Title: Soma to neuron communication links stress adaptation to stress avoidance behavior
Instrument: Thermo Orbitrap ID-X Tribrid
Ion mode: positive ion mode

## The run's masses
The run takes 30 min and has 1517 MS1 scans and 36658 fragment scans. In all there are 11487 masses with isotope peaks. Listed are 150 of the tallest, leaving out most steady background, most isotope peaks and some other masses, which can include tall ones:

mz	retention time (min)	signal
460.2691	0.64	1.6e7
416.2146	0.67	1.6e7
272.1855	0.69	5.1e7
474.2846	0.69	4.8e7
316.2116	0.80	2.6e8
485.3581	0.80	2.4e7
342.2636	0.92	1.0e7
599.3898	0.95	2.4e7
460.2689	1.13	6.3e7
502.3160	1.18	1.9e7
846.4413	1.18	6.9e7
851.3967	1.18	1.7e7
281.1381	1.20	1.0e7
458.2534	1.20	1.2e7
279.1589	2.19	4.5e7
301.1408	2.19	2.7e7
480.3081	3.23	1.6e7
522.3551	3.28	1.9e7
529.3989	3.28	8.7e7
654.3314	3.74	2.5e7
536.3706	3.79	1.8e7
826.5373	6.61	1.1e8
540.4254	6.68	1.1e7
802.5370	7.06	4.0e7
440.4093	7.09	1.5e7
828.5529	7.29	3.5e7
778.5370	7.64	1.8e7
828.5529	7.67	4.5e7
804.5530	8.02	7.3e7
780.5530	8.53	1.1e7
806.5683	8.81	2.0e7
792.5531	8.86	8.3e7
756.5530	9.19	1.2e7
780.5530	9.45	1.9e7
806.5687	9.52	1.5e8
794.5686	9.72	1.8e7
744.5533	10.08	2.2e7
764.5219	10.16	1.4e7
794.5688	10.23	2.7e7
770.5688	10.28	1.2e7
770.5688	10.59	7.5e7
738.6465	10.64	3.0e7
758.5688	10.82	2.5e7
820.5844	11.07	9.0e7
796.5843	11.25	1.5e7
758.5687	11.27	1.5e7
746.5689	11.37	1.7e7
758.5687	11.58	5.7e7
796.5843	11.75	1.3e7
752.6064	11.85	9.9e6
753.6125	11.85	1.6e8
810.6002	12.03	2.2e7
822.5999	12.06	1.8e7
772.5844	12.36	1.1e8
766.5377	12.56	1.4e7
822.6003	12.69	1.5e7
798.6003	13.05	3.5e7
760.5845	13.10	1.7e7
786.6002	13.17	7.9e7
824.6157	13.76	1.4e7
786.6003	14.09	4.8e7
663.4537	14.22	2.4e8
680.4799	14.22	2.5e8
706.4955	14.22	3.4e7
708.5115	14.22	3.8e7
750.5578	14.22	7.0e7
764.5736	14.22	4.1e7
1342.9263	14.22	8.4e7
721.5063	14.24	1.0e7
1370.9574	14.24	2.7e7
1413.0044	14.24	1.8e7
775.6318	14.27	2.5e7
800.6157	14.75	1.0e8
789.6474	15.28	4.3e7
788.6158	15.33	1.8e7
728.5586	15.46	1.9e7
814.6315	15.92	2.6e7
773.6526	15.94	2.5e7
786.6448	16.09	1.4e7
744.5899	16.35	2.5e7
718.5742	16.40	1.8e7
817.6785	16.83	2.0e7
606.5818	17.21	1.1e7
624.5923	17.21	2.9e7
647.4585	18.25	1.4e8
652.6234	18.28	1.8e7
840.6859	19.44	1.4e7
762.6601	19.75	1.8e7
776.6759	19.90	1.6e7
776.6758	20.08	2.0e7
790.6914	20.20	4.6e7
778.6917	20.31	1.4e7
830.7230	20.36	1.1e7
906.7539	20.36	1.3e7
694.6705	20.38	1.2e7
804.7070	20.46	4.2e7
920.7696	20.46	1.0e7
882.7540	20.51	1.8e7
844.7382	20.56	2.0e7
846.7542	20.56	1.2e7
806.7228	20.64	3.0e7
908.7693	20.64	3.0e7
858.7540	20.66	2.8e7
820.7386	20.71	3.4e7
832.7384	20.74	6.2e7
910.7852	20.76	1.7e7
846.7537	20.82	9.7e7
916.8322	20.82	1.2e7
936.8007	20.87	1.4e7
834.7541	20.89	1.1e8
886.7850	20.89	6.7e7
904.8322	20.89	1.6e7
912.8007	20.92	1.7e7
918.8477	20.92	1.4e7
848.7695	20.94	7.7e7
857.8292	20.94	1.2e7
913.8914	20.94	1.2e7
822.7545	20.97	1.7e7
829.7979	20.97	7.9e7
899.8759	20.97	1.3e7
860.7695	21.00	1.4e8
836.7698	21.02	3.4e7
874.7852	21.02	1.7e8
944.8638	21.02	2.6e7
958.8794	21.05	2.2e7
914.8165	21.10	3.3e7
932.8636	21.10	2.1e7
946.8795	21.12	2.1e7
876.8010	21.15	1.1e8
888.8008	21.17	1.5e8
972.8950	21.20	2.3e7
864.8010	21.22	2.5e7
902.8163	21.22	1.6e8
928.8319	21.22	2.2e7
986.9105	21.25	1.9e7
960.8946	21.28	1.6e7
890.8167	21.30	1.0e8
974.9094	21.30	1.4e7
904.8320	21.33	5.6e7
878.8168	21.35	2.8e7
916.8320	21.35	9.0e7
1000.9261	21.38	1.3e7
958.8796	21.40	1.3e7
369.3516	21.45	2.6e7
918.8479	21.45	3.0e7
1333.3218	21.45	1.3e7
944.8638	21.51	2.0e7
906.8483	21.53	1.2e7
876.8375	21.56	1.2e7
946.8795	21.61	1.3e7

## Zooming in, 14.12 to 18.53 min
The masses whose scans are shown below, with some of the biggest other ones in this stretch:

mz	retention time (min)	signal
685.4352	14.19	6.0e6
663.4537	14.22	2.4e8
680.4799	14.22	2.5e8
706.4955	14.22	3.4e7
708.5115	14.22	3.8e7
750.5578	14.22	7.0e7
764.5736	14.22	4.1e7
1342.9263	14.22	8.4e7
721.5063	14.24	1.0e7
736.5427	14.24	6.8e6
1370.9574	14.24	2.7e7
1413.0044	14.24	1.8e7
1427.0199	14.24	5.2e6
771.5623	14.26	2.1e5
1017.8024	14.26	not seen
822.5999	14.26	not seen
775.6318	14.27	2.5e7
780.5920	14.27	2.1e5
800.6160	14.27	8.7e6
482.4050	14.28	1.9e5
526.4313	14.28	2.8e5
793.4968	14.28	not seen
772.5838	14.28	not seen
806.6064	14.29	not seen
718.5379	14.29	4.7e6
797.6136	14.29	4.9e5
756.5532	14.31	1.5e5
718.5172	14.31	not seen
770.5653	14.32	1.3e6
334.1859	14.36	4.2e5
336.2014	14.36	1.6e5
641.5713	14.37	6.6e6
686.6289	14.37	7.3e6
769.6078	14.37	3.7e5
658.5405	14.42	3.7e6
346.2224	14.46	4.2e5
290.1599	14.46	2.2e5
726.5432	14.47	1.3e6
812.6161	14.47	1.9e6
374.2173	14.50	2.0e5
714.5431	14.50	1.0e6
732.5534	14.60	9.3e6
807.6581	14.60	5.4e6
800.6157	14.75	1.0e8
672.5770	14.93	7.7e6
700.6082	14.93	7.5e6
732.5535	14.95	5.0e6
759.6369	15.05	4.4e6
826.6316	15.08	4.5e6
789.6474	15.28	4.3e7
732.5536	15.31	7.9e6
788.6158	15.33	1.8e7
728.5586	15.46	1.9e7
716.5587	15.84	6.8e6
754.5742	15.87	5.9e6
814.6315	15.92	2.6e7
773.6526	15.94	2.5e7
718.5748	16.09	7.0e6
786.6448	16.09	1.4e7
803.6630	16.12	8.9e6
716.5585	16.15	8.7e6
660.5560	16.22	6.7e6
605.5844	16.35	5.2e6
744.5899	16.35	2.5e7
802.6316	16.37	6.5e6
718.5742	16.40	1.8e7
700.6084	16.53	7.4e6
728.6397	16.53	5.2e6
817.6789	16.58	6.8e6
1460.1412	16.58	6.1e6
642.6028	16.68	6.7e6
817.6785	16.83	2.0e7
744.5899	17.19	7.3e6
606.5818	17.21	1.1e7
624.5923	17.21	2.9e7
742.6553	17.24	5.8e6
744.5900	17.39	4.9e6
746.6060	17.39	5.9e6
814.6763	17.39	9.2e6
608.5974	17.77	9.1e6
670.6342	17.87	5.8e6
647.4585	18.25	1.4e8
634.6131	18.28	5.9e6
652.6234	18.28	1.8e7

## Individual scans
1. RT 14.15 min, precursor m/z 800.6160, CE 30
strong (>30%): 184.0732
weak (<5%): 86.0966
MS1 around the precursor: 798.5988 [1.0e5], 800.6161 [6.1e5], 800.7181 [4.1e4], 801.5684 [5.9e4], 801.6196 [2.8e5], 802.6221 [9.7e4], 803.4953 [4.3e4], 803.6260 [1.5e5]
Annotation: Composition C45H87NO8P+; not identified further. (p = 1.00).
Assigned peaks:
  184.0732 C5H15NO4P+

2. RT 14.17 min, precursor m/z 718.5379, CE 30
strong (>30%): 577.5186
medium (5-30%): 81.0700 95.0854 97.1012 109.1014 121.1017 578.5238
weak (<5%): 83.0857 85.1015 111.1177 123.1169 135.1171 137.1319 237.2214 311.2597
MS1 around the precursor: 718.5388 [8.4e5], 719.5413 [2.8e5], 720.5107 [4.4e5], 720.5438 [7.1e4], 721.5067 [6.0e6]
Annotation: Fragments are those of a phosphatidylethanolamine. Mass fits PE 34:1, C39H76NO8P, as [M+H]+. Only the total of carbons and double bonds is known.
Assigned peaks:
  81.0700 C6H9+
  83.0857 C6H11+
  95.0854 C7H11+
  97.1012 C7H13+
  109.1014 C8H13+
  121.1017 C9H13+
  577.5186 C37H69O4+

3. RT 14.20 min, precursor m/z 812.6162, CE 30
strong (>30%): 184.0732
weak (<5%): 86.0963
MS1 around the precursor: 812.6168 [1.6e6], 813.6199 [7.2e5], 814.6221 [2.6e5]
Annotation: Lipid PC 38:3 (C46H86NO8P, [M+H]+); chains and positions are not fixed. (p = 0.96).
Assigned peaks:
  184.0732 C5H15NO4P+

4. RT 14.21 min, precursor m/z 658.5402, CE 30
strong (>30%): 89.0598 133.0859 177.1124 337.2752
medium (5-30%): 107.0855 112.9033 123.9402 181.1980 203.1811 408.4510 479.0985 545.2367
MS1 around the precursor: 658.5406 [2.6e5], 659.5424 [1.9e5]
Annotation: Tentative composition C41H72NO5+. (p = 0.79).
Assigned peaks:
  107.0855 C8H11+
  337.2752 C24H35N+•

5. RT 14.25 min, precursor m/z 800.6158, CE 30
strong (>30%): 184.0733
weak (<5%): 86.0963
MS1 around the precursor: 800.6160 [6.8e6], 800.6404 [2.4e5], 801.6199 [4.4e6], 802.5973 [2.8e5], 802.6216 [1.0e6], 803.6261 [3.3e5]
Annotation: Likely formula C45H86NO8P ([M+H]+, ion C45H87NO8P+). (p = 0.98).
Assigned peaks:
  184.0733 C5H15NO4P+

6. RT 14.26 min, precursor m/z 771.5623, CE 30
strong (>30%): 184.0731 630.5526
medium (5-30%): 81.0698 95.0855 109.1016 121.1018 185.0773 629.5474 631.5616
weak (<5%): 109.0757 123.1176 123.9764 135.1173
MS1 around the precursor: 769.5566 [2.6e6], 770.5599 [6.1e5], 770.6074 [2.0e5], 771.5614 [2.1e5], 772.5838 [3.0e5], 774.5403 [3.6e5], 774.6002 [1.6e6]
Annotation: Probably PC 34:4, C42H76NO8P, as [M+NH4]+. (p = 0.75).
Assigned peaks:
  81.0698 C6H9+
  95.0855 C7H11+
  109.0757 C6H9N2+
  109.1016 C8H13+
  121.1018 C9H13+
  123.1176 C9H15+
  135.1173 C10H15+
  184.0731 C5H15NO4P+

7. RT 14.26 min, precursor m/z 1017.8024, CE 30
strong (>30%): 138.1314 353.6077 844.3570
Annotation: Tentative composition C54H113O16+. This ion alone may not settle the call. Some main peaks are unassigned, so the spectrum may be mixed.

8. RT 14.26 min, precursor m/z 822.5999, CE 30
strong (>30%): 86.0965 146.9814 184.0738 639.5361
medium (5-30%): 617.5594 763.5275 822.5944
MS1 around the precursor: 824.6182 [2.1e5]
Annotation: Tentative composition C45H86NNaO8P+.
Assigned peaks:
  86.0965 C5H12N+
  146.9814 C2H5NaO4P+
  822.5944 C45H86NNaO8P+ precursor

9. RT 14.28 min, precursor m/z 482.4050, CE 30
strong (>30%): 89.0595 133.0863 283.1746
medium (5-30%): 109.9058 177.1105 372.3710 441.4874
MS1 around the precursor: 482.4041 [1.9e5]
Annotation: Tentatively CCCCCCCCCCCCCOCCOCCOCCOCCOCCOCCO or a related isomer (C25H52O7, [M+NH4]+). (p = 0.52). Class: Organooxygen compounds.
Chance of each structure for C25H52O7 [M+NH4]+:
  CCCCCCCCCCCCCOCCOCCOCCOCCOCCOCCO (0.44)
  none of these (0.56)
Assigned peaks:
  283.1746 C12H27O7+

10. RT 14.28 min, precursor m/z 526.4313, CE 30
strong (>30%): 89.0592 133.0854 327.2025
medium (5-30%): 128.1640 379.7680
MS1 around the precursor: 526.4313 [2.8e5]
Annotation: Tentative composition C27H60NO8+. (p = 0.71)

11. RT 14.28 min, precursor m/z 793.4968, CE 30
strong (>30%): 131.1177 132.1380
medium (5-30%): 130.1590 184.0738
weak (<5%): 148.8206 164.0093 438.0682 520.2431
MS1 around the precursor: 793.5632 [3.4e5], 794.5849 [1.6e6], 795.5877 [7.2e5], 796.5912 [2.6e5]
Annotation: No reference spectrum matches. No confident formula. By mass alone: 132.1380 C7H18NO+, 131.1177 C6H15N2O+, 130.1590 C8H20N+.

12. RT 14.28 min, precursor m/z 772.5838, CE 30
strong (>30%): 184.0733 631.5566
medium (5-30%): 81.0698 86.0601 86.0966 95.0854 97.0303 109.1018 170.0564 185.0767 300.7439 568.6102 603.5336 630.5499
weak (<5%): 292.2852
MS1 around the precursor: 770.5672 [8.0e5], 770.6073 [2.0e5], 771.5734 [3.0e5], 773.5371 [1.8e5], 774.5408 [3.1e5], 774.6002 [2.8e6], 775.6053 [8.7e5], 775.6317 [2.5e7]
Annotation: Composition C43H83NO8P+; not identified further. (p = 0.98).
Assigned peaks:
  81.0698 C6H9+
  86.0601 C4H8NO+
  86.0966 C5H12N+
  95.0854 C7H11+
  109.1018 C8H13+
  184.0733 C5H15NO4P+
  603.5336 C39H71O4+

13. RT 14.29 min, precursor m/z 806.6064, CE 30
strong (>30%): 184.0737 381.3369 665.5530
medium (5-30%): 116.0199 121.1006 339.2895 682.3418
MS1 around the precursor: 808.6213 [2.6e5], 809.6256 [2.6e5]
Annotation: Composition C47H85NO7P+; not identified further. (p = 0.97).
Assigned peaks:
  121.1006 C9H13+
  184.0737 C5H15NO4P+
  339.2895 C21H39O3+

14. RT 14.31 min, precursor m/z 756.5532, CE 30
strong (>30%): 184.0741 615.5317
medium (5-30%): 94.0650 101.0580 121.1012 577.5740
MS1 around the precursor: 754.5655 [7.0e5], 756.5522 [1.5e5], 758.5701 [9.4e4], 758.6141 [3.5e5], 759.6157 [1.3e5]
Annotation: Composition C42H79NO8P+; not identified further.

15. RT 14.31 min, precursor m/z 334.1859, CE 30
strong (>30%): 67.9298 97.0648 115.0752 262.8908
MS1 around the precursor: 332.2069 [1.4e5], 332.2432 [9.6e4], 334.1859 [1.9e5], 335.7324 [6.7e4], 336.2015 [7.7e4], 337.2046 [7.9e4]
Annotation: Likely formula C15H24O7 ([M+NH4]+, ion C15H28NO7+). This scan alone may not settle the call. (p = 0.75).
Assigned peaks:
  97.0648 C6H9O+
  115.0752 C6H11O2+

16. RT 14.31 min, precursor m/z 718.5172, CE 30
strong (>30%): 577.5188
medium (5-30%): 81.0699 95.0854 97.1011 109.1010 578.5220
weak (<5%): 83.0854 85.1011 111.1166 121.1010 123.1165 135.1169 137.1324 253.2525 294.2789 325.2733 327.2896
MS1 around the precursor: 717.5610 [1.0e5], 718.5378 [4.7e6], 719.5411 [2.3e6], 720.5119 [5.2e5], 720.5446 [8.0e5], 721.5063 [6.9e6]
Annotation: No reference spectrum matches. No confident formula. By mass alone: 109.1010 C8H13+, 97.1011 C7H13+, 95.0854 C7H11+, 81.0699 C6H9+.

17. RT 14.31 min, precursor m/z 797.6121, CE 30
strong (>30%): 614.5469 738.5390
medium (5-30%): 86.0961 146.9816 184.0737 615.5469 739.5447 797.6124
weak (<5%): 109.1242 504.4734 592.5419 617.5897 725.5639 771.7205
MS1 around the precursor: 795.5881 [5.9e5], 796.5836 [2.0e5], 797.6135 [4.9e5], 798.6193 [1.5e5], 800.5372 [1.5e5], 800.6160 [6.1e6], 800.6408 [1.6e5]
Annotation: Likely formula C43H87N2O7P ([M+Na]+, ion C43H87N2NaO7P+). (p = 0.96).
Assigned peaks:
  86.0961 C5H12N+
  146.9816 C2H5NaO4P+
  614.5469 C38H73NNaO3+
  738.5390 C40H78NNaO7P+
  797.6124 C43H87N2NaO7P+ precursor

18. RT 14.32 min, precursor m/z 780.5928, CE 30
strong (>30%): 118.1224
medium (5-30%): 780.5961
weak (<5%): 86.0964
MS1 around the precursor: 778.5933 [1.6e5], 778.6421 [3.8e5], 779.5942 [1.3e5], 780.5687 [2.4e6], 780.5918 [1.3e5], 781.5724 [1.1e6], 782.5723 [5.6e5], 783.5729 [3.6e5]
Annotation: A weak lead: HexCer 37:1;O3, C43H83NO9, [M+Na]+. This ion alone may not settle the call. (p = 0.69) The spectrum may be mixed.
Assigned peaks:
  118.1224 C6H16NO+
  780.5961 C43H83NNaO9+ precursor

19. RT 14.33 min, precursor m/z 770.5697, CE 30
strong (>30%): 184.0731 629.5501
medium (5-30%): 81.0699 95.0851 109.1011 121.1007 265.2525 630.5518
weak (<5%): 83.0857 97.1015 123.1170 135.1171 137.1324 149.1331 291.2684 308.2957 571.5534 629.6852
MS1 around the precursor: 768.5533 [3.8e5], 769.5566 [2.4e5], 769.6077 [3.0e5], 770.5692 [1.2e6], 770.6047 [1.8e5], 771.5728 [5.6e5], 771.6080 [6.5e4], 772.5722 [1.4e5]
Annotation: Composition C43H81NO8P+; not identified further. (p = 1.00).
Assigned peaks:
  81.0699 C6H9+
  95.0851 C7H11+
  109.1011 C8H13+
  121.1007 C9H13+
  123.1170 C9H15+
  135.1171 C10H15+
  184.0731 C5H15NO4P+
  265.2525 C18H33O+
  291.2684 C20H35O+
  629.5501 C41H73O4+

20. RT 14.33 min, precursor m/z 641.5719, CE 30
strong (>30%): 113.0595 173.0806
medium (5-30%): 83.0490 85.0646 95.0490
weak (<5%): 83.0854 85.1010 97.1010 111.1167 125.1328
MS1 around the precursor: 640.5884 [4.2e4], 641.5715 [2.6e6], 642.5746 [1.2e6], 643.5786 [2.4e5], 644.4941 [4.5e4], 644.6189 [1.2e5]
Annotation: Tentative composition C39H77O6+. (p = 0.61).
Assigned peaks:
  83.0490 C5H7O+
  85.0646 C5H9O+
  95.0490 C6H7O+
  97.1010 C7H13+
  113.0595 C6H9O2+
  173.0806 C8H13O4+

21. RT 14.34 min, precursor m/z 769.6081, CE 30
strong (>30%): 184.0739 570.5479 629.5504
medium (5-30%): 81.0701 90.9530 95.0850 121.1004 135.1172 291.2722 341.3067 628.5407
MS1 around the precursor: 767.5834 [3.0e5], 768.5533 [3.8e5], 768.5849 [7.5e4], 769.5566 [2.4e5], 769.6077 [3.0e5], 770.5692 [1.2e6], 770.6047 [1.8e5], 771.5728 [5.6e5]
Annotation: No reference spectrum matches. No confident formula. By mass alone: 95.0850 C7H11+, 81.0701 C6H9+.

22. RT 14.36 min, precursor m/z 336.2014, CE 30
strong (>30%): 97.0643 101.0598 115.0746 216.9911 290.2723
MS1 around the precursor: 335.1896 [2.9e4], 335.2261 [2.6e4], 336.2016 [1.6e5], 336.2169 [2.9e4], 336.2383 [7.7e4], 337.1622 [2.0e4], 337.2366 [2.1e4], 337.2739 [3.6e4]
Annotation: Composition C15H30NO7+; not identified further. This ion alone may not settle the call. (p = 0.91).
Assigned peaks:
  97.0643 C6H9O+
  101.0598 C5H9O2+
  115.0746 C6H11O2+

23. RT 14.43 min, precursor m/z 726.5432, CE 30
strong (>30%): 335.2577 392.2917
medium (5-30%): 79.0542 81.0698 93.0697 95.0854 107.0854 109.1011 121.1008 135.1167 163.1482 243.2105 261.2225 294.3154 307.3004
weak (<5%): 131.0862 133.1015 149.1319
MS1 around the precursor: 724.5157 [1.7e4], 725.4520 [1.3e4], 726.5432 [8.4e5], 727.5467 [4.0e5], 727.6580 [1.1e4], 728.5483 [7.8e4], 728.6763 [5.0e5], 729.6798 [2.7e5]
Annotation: Composition C41H77NO7P+; not identified further. (p = 0.98).
Assigned peaks:
  79.0542 C6H7+
  81.0698 C6H9+
  93.0697 C7H9+
  95.0854 C7H11+
  107.0854 C8H11+
  109.1011 C8H13+
  121.1008 C9H13+
  131.0862 C10H11+
  133.1015 C10H13+
  135.1167 C10H15+
  149.1319 C11H17+
  163.1482 C12H19+
  243.2105 C18H27+
  294.3154 C20H40N+
  335.2577 C21H35O3+
  392.2917 C20H43NO4P+

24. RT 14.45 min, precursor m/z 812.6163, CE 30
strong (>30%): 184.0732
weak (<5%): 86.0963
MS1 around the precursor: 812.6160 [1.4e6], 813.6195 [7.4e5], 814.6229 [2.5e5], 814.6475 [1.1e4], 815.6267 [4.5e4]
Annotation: Lipid PC 38:3 (C46H86NO8P, [M+H]+); chains and positions are not fixed. (p = 0.96).
Assigned peaks:
  184.0732 C5H15NO4P+

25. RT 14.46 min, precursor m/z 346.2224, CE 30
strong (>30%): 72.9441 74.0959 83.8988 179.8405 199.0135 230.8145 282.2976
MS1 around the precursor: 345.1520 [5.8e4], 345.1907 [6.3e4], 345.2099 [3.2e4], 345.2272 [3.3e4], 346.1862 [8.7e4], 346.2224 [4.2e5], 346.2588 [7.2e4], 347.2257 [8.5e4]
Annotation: Tentative composition C17H32NO6+. This scan alone may not settle the call. Some main peaks are unassigned, so the spectrum may be mixed.

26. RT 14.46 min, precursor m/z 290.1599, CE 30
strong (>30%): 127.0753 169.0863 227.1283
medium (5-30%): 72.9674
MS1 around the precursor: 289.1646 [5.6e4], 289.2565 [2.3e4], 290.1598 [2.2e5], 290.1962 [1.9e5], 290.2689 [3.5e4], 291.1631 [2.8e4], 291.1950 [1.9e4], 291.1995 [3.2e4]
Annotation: Tentative composition C13H24NO6+. (p = 0.83) The spectrum may be mixed.
Chance of each structure for C13H23NO6 [M+H]+:
  diethyl 2-[(2S)-4-methyl-1-nitropentan-2-yl]propanedioate, CCOC(=O)C(C(=O)OCC)C(CC(C)C)C[N+](=O)[O-] (0.26)
  none of these (0.74)
Assigned peaks:
  127.0753 C7H11O2+
  169.0863 C9H13O3+
  227.1283 C12H19O4+

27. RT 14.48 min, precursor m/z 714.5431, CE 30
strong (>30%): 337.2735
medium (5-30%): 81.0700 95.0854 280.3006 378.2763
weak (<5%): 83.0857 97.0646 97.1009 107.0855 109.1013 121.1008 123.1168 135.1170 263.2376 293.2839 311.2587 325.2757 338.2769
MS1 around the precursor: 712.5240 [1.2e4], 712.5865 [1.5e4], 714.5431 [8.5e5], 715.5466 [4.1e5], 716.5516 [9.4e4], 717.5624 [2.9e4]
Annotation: Composition C40H77NO7P+; not identified further. (p = 0.99).
Assigned peaks:
  81.0700 C6H9+
  83.0857 C6H11+
  95.0854 C7H11+
  97.1009 C7H13+
  109.1013 C8H13+
  123.1168 C9H15+
  135.1170 C10H15+
  337.2735 C21H37O3+
  378.2763 C19H41NO4P+

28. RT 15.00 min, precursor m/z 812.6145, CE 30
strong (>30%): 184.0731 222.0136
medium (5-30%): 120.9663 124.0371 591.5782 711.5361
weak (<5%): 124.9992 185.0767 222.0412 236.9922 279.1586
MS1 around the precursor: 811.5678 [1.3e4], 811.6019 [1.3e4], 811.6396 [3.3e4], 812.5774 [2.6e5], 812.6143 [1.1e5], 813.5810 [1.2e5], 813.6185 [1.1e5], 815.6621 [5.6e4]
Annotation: Probably PC 38:3, C46H86NO8P, as [M+H]+. This scan alone may not settle the call. (p = 0.84) The spectrum may be mixed.
Assigned peaks:
  184.0731 C5H15NO4P+

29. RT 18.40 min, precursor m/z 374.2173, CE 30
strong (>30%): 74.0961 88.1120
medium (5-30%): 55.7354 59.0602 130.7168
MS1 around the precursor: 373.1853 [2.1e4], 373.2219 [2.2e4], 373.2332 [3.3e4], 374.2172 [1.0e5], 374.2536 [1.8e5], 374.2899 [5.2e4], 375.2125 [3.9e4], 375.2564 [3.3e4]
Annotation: Tentative composition C18H32NO7+. This scan alone may not settle the call. (p = 0.71) The spectrum may be mixed.
Assigned peaks:
  74.0961 C4H12N+
  88.1120 C5H14N+

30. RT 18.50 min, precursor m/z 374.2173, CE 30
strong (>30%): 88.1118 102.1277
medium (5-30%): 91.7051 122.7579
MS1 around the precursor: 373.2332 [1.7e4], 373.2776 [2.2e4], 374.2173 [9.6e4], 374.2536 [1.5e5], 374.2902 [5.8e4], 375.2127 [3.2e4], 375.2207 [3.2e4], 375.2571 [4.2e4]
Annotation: Tentative composition C18H32NO7+. This scan alone may not settle the call. (p = 0.71) The spectrum may be mixed.
Assigned peaks:
  88.1118 C5H14N+
  102.1277 C6H16N+

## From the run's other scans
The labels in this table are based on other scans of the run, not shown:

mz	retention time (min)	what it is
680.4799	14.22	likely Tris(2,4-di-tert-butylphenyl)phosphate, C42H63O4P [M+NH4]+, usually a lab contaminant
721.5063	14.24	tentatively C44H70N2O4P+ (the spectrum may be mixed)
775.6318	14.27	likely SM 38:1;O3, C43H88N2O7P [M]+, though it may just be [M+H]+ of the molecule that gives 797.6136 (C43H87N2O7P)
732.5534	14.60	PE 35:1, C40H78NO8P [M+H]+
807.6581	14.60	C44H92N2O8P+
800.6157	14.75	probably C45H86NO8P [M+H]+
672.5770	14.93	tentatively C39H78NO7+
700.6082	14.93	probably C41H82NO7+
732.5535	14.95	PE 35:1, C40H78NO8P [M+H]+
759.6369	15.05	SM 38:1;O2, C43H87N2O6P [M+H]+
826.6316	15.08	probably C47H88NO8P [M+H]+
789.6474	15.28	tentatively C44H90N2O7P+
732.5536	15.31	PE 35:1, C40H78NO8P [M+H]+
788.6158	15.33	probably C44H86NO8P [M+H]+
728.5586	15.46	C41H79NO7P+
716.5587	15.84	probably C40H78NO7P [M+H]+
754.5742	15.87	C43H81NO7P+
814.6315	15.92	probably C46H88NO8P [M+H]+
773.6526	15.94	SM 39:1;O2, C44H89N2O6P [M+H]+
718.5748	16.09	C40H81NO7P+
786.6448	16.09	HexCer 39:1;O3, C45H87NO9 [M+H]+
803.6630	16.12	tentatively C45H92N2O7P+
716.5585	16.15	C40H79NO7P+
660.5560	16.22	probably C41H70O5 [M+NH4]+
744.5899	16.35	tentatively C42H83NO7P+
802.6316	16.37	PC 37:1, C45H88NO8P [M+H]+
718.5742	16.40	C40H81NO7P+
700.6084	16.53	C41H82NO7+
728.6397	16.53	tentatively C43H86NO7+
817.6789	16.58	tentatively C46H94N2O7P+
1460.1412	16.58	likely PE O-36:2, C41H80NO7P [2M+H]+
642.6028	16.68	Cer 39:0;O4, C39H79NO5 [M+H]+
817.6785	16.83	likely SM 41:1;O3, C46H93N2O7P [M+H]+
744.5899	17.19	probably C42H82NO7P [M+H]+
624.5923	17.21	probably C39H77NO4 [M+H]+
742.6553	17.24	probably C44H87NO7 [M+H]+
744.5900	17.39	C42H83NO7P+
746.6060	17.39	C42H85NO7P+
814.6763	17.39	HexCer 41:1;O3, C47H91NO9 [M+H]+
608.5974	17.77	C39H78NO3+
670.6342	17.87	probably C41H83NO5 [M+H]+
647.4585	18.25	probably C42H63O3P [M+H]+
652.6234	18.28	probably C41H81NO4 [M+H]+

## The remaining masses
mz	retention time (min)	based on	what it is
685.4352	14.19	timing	probably [M+Na]+ of the molecule that gives 680.4799 (likely Tris(2,4-di-tert-butylphenyl)phosphate), usually a lab contaminant
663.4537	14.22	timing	probably [M+H]+ of the molecule that gives 680.4799 (likely Tris(2,4-di-tert-butylphenyl)phosphate), usually a lab contaminant
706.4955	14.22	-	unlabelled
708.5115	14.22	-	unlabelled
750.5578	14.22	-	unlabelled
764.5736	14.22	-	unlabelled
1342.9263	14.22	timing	probably [2M+NH4]+ of the molecule that gives 680.4799 (likely Tris(2,4-di-tert-butylphenyl)phosphate), usually a lab contaminant
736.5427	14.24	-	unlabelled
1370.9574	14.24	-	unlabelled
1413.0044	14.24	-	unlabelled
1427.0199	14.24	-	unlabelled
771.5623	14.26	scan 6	likely PC 34:4, C42H76NO8P [M+NH4]+
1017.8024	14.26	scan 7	tentatively C54H113O16+ (the spectrum may be mixed) (not in the survey scan, so doubtful)
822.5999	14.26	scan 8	tentatively C45H86NNaO8P+ (not in the survey scan, so doubtful)
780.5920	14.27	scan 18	tentatively HexCer 37:1;O3, C43H83NO9 [M+Na]+ (the spectrum may be mixed)
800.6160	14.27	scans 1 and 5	probably C45H86NO8P [M+H]+
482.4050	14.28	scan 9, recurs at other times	tentatively CCCCCCCCCCCCCOCCOCCOCCOCCOCCOCCO or an isomer, C25H52O7 [M+NH4]+, usually a lab contaminant (perhaps background, or a peak's tail)
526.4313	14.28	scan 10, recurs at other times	tentatively C27H60NO8+ (perhaps background, or a peak's tail)
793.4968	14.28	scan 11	unlabelled
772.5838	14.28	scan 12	C43H83NO8P+ (not in the survey scan, so doubtful)
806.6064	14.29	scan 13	C47H85NO7P+ (not in the survey scan, so doubtful)
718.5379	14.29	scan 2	PE 34:1, C39H76NO8P [M+H]+
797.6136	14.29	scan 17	probably C43H87N2O7P [M+Na]+
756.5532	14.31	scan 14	probably C42H79NO8P+
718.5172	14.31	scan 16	unlabelled
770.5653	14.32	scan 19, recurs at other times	C43H81NO8P+ (perhaps background, or a peak's tail)
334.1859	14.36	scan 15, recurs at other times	probably C15H24O7 [M+NH4]+ (perhaps background, or a peak's tail)
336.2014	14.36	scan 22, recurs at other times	probably C15H30NO7+ (perhaps background, or a peak's tail)
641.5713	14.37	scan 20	tentatively C39H77O6+
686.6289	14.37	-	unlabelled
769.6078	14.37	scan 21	unlabelled
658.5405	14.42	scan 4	tentatively C41H72NO5+
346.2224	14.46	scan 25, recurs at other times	tentatively C17H32NO6+ (the spectrum may be mixed) (perhaps background, or a peak's tail)
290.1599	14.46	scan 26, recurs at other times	tentatively C13H24NO6+ (the spectrum may be mixed) (perhaps background, or a peak's tail)
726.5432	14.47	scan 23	C41H77NO7P+
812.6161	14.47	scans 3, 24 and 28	PC 38:3, C46H86NO8P [M+H]+
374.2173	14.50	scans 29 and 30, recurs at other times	tentatively C18H32NO7+ (the spectrum may be mixed) (perhaps background, or a peak's tail)
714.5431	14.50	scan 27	C40H77NO7P+
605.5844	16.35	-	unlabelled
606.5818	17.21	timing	probably [M+H-H2O]+ of the molecule that gives 624.5923 (C39H77NO4)
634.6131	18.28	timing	probably [M+H-H2O]+ of the molecule that gives 652.6234 (C41H81NO4)

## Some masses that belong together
- At 14.22 min, 4 masses probably come from one molecule, likely Tris(2,4-di-tert-butylphenyl)phosphate (C42H63O4P), usually a lab contaminant: 680.4799 [M+NH4]+, 663.4537 [M+H]+, 685.4352 [M+Na]+ and 1342.9263 [2M+NH4]+.
- At 17.21 min, 2 masses probably come from one molecule, C39H77NO4: 624.5923 [M+H]+ and 606.5818 [M+H-H2O]+.
- At 18.28 min, 2 masses probably come from one molecule, C41H81NO4: 652.6234 [M+H]+ and 634.6131 [M+H-H2O]+.